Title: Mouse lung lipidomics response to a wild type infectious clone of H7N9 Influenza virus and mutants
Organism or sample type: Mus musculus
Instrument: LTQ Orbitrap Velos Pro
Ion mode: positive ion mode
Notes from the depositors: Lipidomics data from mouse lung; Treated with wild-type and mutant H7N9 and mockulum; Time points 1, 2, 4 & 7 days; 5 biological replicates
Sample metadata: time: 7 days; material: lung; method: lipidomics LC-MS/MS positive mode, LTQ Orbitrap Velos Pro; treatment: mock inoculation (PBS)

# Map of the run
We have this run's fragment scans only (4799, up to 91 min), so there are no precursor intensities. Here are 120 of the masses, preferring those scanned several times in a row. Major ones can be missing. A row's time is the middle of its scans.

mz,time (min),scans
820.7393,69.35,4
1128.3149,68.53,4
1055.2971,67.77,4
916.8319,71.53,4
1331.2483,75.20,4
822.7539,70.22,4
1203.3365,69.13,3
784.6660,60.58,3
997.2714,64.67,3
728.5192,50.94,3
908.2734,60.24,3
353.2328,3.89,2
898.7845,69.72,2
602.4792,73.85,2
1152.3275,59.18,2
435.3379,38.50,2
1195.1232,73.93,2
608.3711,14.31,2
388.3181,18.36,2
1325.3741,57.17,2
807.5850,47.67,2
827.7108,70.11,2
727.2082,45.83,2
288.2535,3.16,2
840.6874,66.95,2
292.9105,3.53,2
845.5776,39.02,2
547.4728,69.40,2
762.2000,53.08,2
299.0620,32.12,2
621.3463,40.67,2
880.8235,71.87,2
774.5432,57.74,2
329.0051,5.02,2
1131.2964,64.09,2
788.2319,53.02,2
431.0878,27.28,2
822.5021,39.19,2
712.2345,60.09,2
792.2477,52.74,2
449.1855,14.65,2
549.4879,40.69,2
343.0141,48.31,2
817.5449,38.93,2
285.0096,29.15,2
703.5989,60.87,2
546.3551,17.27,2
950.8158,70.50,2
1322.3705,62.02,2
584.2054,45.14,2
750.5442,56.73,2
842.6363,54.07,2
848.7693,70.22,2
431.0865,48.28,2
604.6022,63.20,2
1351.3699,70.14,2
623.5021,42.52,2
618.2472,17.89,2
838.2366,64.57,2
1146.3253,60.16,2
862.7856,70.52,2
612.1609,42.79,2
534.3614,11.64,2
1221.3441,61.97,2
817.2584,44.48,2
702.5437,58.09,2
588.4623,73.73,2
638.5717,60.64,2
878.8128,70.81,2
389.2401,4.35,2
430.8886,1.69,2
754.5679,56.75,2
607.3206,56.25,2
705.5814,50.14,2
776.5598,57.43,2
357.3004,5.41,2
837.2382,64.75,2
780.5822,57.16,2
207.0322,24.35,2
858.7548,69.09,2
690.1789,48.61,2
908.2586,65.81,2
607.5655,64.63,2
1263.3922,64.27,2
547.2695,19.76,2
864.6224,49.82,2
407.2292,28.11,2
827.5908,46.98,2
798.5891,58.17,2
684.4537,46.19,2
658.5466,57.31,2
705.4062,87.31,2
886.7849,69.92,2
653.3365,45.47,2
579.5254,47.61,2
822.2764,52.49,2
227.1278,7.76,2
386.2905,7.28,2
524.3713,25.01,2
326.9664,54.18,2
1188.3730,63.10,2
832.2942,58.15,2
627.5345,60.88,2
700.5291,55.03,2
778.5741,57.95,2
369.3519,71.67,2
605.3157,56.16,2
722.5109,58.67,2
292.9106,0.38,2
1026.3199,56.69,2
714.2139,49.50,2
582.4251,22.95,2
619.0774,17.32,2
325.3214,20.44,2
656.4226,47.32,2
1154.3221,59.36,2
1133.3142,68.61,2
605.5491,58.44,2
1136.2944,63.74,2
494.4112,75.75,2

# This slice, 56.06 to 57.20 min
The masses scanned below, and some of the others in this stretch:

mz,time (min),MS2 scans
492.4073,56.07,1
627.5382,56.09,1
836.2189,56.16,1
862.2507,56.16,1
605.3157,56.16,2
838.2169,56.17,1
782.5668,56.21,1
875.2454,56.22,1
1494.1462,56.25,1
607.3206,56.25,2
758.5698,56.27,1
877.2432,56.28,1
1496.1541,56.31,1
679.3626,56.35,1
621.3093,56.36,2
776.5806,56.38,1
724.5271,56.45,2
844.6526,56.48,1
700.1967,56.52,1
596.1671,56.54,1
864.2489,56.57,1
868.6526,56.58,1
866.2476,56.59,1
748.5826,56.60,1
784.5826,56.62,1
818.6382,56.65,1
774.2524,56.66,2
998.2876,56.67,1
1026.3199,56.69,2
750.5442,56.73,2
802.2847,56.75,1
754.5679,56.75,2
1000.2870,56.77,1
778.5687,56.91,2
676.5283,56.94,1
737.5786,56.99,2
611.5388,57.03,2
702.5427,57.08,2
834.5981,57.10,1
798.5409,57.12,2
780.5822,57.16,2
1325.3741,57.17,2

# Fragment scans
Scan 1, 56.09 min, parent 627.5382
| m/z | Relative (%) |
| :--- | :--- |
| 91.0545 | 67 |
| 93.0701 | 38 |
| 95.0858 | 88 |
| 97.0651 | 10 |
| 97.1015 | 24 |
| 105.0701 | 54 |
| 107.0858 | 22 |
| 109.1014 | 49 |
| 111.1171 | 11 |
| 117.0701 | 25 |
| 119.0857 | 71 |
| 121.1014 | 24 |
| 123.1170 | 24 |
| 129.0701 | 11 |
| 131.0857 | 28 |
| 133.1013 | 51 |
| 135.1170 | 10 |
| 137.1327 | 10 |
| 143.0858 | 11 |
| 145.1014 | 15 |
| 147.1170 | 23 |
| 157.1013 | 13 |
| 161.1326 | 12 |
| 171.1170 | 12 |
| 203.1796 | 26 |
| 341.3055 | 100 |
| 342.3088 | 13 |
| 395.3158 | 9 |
Ion C41H71O4+, likely [M+H-H2O]+ of C41H72O5; structure open. (p = 0.95).
Peak assignments: 395.3158 = C24H43O4+; 341.3055 = C21H41O3+; 203.1796 = C15H23+; 171.1170 = C13H15+; 161.1326 = C12H17+; 157.1013 = C12H13+; 147.1170 = C11H15+; 145.1014 = C11H13+; 143.0858 = C11H11+; 137.1327 = C10H17+; 135.1170 = C10H15+; 133.1013 = C10H13+; 131.0857 = C10H11+; 129.0701 = C10H9+; 123.1170 = C9H15+; 121.1014 = C9H13+; 119.0857 = C9H11+; 117.0701 = C9H9+; 111.1171 = C8H15+; 109.1014 = C8H13+; 107.0858 = C8H11+; 105.0701 = C8H9+; 97.1015 = C7H13+; 97.0651 = C6H9O+; 95.0858 = C7H11+; 93.0701 = C7H9+; 91.0545 = C7H7+

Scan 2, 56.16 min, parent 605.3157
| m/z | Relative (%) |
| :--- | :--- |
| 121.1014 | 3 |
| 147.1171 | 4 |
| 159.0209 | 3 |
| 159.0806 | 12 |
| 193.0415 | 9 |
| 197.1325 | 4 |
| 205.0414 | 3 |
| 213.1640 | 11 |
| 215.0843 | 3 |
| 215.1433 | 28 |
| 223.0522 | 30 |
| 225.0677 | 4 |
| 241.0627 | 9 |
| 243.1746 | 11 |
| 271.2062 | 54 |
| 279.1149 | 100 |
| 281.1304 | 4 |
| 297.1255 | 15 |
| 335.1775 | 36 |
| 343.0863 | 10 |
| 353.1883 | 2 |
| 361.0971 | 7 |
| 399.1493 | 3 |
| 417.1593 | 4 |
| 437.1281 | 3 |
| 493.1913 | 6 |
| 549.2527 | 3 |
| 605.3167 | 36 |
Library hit: Bis (2,4-di-tert-butylphenyl) pentaerythritol diphosphite; C33H50O6P2; [M+H]+; CC(C)(C)c1ccc(OP2OCC3(CO2)COP(Oc2ccc(C(C)(C)C)cc2C(C)(C)C)OC3)c(C(C)(C)C)c1.
Peak assignments: 605.3167 = C33H51O6P2+ (precursor); 335.1775 = C19H28O3P+; 279.1149 = C15H20O3P+; 271.2062 = C19H27O+; 243.1746 = C17H23O+; 223.0522 = C11H12O3P+; 215.1433 = C15H19O+; 213.1640 = C16H21+; 159.0806 = C11H11O+

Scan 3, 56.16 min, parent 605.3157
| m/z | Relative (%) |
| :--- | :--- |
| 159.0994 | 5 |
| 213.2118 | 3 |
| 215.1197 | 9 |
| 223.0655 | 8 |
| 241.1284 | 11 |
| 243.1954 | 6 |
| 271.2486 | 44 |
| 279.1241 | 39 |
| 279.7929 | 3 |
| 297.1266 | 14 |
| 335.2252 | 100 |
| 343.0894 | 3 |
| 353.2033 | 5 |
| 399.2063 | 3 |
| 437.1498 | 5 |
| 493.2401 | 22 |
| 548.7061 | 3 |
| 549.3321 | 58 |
The ion is C33H51O6P2+. A better scan would help confirm this.

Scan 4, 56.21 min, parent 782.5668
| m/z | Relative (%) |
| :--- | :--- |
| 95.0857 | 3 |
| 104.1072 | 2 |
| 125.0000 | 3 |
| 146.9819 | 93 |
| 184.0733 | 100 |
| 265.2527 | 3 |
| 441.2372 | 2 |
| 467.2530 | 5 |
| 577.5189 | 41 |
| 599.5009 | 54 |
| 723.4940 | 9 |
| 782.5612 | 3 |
The ion is C42H82NNaO8P+. (p = 0.97). Likely class: Glycerophospholipids.
Peak assignments: 782.5612 = C42H82NNaO8P+ (precursor); 723.4940 = C39H73NaO8P+ (loss of C3H9N); 599.5009 = C37H68NaO4+ (loss of C5H14NO4P); 467.2530 = C23H41NaO6P+; 146.9819 = C2H5NaO4P+

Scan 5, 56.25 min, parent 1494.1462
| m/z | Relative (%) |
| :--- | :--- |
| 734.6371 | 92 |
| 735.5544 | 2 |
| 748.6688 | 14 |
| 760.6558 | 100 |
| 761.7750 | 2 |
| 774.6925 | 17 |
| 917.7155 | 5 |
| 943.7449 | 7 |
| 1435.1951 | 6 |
Best ion formula, uncertain: C80H164N2NaO16P2+. This ion alone may not settle the call. Much of the strong signal is not assigned to this ion.

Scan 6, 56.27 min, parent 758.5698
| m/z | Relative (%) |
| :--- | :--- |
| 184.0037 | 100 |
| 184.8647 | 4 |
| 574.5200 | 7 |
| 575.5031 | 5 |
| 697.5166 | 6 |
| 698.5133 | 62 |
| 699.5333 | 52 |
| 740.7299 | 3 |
Likely the lipid PC 34:2 (C42H80NO8P, [M+H]+). (p = 0.77).
Peak assignments: 699.5333 = C40H76O7P+ (loss of C2H5NO); 698.5133 = C39H73NO7P+ (loss of C3H8O); 697.5166 = C40H74O7P+ (loss of C2H7NO); 575.5031 = C37H67O4+ (loss of C5H14NO4P); 574.5200 = C37H68NO3+ (loss of C5H13O5P)

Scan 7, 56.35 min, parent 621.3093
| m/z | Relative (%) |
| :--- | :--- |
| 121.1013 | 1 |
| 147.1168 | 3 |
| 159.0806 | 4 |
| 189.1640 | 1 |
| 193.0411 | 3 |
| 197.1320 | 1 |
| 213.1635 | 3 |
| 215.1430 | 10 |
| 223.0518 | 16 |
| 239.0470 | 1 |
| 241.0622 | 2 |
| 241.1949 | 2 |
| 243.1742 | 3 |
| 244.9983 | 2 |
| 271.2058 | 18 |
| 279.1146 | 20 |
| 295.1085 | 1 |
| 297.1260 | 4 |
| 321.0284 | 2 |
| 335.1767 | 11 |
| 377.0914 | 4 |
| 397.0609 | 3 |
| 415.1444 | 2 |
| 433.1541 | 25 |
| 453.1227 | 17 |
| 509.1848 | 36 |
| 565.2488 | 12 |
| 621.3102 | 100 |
Ion C33H51O7P2+, likely [M+H]+ of C33H50O7P2; structure open. (p = 0.96).
Peak assignments: 621.3102 = C33H51O7P2+ (precursor); 565.2488 = C29H43O7P2+ (loss of C4H8); 509.1848 = C25H35O7P2+ (loss of C8H16); 453.1227 = C21H27O7P2+ (loss of C12H24); 433.1541 = C19H31O7P2+ (loss of C14H20); 415.1444 = C19H29O6P2+; 397.0609 = C17H19O7P2+; 377.0914 = C15H23O7P2+; 321.0284 = C11H15O7P2+; 297.1260 = C15H22O4P+; 279.1146 = C15H20O3P+; 271.2058 = C19H27O+; 244.9983 = C5H11O7P2+; 243.1742 = C17H23O+; 241.1949 = C18H25+; 241.0622 = C11H14O4P+; 223.0518 = C11H12O3P+; 215.1430 = C15H19O+; 213.1635 = C16H21+; 159.0806 = C11H11O+; 147.1168 = C11H15+

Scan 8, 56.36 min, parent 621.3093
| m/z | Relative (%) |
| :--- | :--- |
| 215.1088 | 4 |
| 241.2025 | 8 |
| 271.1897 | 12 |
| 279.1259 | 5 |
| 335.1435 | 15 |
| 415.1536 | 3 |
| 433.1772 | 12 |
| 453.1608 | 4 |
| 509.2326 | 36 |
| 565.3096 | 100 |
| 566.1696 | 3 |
The ion is C33H51O7P2+. A better scan would help confirm this.

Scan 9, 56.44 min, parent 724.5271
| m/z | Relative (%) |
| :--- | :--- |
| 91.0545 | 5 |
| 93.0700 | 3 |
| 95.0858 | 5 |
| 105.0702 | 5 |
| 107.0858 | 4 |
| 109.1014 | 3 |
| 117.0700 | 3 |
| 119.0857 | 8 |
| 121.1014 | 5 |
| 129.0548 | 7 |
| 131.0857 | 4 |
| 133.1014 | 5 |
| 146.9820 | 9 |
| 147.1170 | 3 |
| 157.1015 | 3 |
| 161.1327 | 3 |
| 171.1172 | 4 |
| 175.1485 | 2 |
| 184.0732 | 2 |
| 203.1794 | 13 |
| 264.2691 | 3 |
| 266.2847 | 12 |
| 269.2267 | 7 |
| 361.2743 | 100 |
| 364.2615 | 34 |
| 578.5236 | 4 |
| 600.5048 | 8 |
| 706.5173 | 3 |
The ion is C41H75NO7P+. (p = 1.00).
Peak assignments: 364.2615 = C18H39NO4P+; 361.2743 = C23H37O3+; 269.2267 = C20H29+; 266.2847 = C18H36N+; 203.1794 = C15H23+; 133.1014 = C10H13+; 131.0857 = C10H11+; 129.0548 = C6H9O3+; 121.1014 = C9H13+; 119.0857 = C9H11+; 107.0858 = C8H11+; 105.0702 = C8H9+; 95.0858 = C7H11+; 91.0545 = C7H7+

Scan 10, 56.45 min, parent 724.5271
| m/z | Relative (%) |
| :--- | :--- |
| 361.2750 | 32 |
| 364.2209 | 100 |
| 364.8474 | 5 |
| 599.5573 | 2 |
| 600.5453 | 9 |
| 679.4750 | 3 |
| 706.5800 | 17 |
Best ion formula, uncertain: C41H75NO7P+. (p = 0.89).
Peak assignments: 361.2750 = C23H37O3+

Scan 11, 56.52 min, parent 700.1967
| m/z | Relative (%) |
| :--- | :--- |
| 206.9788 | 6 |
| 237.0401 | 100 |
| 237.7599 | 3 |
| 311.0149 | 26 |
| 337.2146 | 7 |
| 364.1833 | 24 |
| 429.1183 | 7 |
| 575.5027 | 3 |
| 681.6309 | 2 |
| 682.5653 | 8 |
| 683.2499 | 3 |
The ion is best explained as C32H37ClF2NO12+.

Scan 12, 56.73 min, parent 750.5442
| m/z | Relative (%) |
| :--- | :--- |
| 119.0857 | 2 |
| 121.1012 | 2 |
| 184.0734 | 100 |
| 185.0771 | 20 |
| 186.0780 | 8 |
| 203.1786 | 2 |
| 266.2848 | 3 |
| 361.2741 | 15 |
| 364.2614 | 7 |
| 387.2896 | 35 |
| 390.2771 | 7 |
The ion is C43H77NO7P+. (p = 0.95).
Peak assignments: 390.2771 = C20H41NO4P+; 387.2896 = C25H39O3+; 364.2614 = C18H39NO4P+; 361.2741 = C23H37O3+; 184.0734 = C5H15NO4P+

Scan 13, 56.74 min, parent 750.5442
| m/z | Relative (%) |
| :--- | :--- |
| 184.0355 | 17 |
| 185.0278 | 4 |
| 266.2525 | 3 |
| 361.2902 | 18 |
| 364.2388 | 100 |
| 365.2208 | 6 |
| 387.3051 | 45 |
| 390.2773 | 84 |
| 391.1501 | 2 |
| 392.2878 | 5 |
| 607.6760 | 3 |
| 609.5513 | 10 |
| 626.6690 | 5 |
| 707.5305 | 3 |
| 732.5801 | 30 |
Likely the lipid PE 38:4 (C43H78NO8P, [M+H-H2O]+). (p = 0.73).
Peak assignments: 390.2773 = C20H41NO4P+; 387.3051 = C29H39+; 361.2902 = C27H37+

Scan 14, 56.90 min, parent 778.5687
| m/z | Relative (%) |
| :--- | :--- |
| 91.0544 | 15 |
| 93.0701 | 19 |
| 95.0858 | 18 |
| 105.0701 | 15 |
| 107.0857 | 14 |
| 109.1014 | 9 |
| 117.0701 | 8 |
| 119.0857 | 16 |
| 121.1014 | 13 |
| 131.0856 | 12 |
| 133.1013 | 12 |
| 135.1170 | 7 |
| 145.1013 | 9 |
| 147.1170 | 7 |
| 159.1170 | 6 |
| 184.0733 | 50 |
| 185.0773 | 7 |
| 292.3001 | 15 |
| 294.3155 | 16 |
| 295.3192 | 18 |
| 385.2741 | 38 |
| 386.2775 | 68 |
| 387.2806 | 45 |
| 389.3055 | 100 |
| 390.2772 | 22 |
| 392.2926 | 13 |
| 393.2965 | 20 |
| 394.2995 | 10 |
Small ions: 159.1170 C12H15+, 147.1170 C11H15+, 145.1013 C11H13+, 135.1170 C10H15+, 133.1013 C10H13+, 131.0856 C10H11+, 121.1014 C9H13+, 119.0857 C9H11+, 117.0701 C9H9+, 109.1014 C8H13+, 107.0857 C8H11+, 105.0701 C8H9+, 95.0858 C7H11+, 93.0701 C7H9+, 91.0544 C7H7+. Commonly read as 91.0544 (benzyl or tropylium), though other structures fit. No formula scored well. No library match.

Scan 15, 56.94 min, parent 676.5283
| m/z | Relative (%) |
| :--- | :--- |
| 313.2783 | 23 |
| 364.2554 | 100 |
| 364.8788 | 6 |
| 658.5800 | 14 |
The ion is C37H75NO7P+.

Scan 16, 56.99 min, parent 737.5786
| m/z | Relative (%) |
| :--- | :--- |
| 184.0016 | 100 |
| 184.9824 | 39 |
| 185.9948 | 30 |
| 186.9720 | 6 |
Candidate ion formulas, none certain: C39H82N2O8P+ 0.15. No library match.

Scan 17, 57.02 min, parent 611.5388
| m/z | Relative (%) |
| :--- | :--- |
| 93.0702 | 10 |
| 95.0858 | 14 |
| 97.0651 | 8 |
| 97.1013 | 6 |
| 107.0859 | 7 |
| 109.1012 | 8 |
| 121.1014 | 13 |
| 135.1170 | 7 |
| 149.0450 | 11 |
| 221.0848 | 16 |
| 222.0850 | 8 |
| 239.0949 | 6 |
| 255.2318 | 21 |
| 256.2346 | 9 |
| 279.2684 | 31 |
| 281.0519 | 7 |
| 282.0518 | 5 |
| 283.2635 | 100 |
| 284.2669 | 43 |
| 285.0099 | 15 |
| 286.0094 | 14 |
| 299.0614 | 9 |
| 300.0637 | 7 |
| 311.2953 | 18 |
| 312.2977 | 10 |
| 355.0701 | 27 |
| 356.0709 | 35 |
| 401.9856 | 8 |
Small ions: 135.1170 C10H15+, 121.1014 C9H13+, 109.1012 C8H13+, 107.0859 C8H11+, 97.1013 C7H13+, 97.0651 C6H9O+, 95.0858 C7H11+, 93.0702 C7H9+. No formula scored well. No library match.

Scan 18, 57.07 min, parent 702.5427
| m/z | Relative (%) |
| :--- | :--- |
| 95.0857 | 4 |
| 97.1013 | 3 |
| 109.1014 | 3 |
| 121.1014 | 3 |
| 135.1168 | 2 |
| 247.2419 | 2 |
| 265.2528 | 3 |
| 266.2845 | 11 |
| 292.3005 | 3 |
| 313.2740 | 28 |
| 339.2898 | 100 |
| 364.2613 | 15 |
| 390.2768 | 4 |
Ion C39H77NO7P+, likely [M+H]+ of C39H76NO7P; structure open. (p = 0.98).
Peak assignments: 390.2768 = C20H41NO4P+; 364.2613 = C18H39NO4P+; 339.2898 = C21H39O3+; 313.2740 = C19H37O3+; 266.2845 = C18H36N+

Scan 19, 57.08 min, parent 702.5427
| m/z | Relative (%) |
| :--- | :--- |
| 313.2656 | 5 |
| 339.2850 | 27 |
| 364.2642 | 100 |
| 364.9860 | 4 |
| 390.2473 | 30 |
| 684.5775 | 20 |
The ion is C39H77NO7P+. A better scan would help confirm this. (p = 0.95).
Peak assignments: 364.2642 = C25H34NO+

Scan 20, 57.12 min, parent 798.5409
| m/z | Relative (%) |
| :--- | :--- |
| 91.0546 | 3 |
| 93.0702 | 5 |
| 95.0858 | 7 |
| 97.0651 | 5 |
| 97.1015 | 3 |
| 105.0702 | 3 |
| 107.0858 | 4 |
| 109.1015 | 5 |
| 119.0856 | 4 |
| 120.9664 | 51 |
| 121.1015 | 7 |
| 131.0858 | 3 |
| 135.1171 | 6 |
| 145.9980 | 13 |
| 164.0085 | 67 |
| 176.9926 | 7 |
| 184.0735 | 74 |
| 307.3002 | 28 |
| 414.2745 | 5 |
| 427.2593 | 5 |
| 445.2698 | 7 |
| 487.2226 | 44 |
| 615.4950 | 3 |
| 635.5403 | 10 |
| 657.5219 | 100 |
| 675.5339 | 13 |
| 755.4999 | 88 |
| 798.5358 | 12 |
The ion is C45H78NNaO7P+. (p = 0.92). Likely class: Glycerophospholipids.
Peak assignments: 798.5358 = C45H78NNaO7P+ (precursor); 755.4999 = C43H73NaO7P+ (loss of C2H5N); 657.5219 = C43H70NaO3+ (loss of C2H8NO4P); 487.2226 = C25H37NaO6P+; 445.2698 = C21H43NaO6P+; 427.2593 = C21H41NaO5P+; 414.2745 = C20H42NNaO4P+; 307.3002 = C21H39O+; 176.9926 = C3H7NaO5P+; 164.0085 = C2H8NNaO4P+; 145.9980 = C2H6NNaO3P+; 135.1171 = C10H15+; 121.1015 = C9H13+; 109.1015 = C8H13+; 107.0858 = C8H11+; 97.0651 = C6H9O+; 95.0858 = C7H11+; 93.0702 = C7H9+

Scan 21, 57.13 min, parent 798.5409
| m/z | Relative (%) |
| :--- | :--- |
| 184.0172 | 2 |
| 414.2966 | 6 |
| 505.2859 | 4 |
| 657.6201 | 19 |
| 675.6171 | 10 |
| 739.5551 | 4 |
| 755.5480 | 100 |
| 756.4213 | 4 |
The ion is C45H78NNaO7P+. A better scan would help confirm this. Much of the strong signal is not assigned to this ion.

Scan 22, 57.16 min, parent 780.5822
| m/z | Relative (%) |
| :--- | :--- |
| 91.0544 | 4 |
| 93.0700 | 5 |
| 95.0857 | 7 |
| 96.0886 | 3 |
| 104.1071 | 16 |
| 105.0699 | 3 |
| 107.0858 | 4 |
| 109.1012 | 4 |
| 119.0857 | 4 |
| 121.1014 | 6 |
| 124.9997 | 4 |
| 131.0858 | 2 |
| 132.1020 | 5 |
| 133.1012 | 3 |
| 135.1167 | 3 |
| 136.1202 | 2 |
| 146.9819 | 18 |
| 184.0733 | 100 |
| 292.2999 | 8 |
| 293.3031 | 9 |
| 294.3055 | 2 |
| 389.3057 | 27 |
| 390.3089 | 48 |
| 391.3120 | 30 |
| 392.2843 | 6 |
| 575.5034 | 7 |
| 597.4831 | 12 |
Best ion formula, uncertain: C45H81NO7P+. What was isolated is the M+2 isotope of that ion. (p = 0.61)

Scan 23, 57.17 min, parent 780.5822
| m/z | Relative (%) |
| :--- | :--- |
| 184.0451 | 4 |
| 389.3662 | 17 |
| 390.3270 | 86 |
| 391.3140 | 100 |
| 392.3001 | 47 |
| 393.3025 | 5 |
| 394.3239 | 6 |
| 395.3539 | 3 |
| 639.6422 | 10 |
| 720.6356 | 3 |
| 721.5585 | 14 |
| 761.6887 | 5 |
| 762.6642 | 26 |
Best ion formula, uncertain: C45H81NO7P+. What was isolated is the M+2 isotope of that ion. (p = 0.65)

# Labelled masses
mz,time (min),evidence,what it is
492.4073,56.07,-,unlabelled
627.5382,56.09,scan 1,probably C41H72O5 [M+H-H2O]+
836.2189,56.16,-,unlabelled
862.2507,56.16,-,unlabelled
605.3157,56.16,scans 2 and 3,"putatively Bis (2,4-di-tert-butylphenyl) pentaerythritol diphosphite, C33H50O6P2 [M+H]+, usually a lab contaminant"
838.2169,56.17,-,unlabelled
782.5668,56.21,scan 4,C42H82NNaO8P+
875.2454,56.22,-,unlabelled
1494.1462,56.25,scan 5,tentatively C80H164N2NaO16P2+ (the spectrum may be mixed)
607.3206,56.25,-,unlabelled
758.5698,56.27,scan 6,"likely PC 34:2, C42H80NO8P [M+H]+"
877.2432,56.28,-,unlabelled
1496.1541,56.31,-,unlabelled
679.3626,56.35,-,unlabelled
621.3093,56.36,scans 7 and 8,probably C33H50O7P2 [M+H]+
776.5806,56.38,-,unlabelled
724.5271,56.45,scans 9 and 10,C41H75NO7P+
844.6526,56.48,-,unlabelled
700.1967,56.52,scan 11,C32H37ClF2NO12+
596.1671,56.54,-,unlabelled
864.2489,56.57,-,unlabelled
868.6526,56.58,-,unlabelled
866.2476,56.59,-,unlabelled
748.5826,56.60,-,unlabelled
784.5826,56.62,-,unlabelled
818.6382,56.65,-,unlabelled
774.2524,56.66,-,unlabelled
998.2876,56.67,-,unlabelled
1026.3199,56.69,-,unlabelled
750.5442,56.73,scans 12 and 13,"likely PE 38:4, C43H78NO8P [M+H-H2O]+"
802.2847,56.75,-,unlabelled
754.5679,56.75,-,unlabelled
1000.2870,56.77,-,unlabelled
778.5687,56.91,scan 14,unlabelled
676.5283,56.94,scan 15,probably C37H75NO7P+
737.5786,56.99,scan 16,unlabelled
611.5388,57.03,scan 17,unlabelled
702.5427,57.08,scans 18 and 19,probably C39H76NO7P [M+H]+
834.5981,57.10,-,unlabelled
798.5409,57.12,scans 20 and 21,C45H78NNaO7P+
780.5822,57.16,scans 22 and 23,perhaps an isotope peak of C45H81NO7P+
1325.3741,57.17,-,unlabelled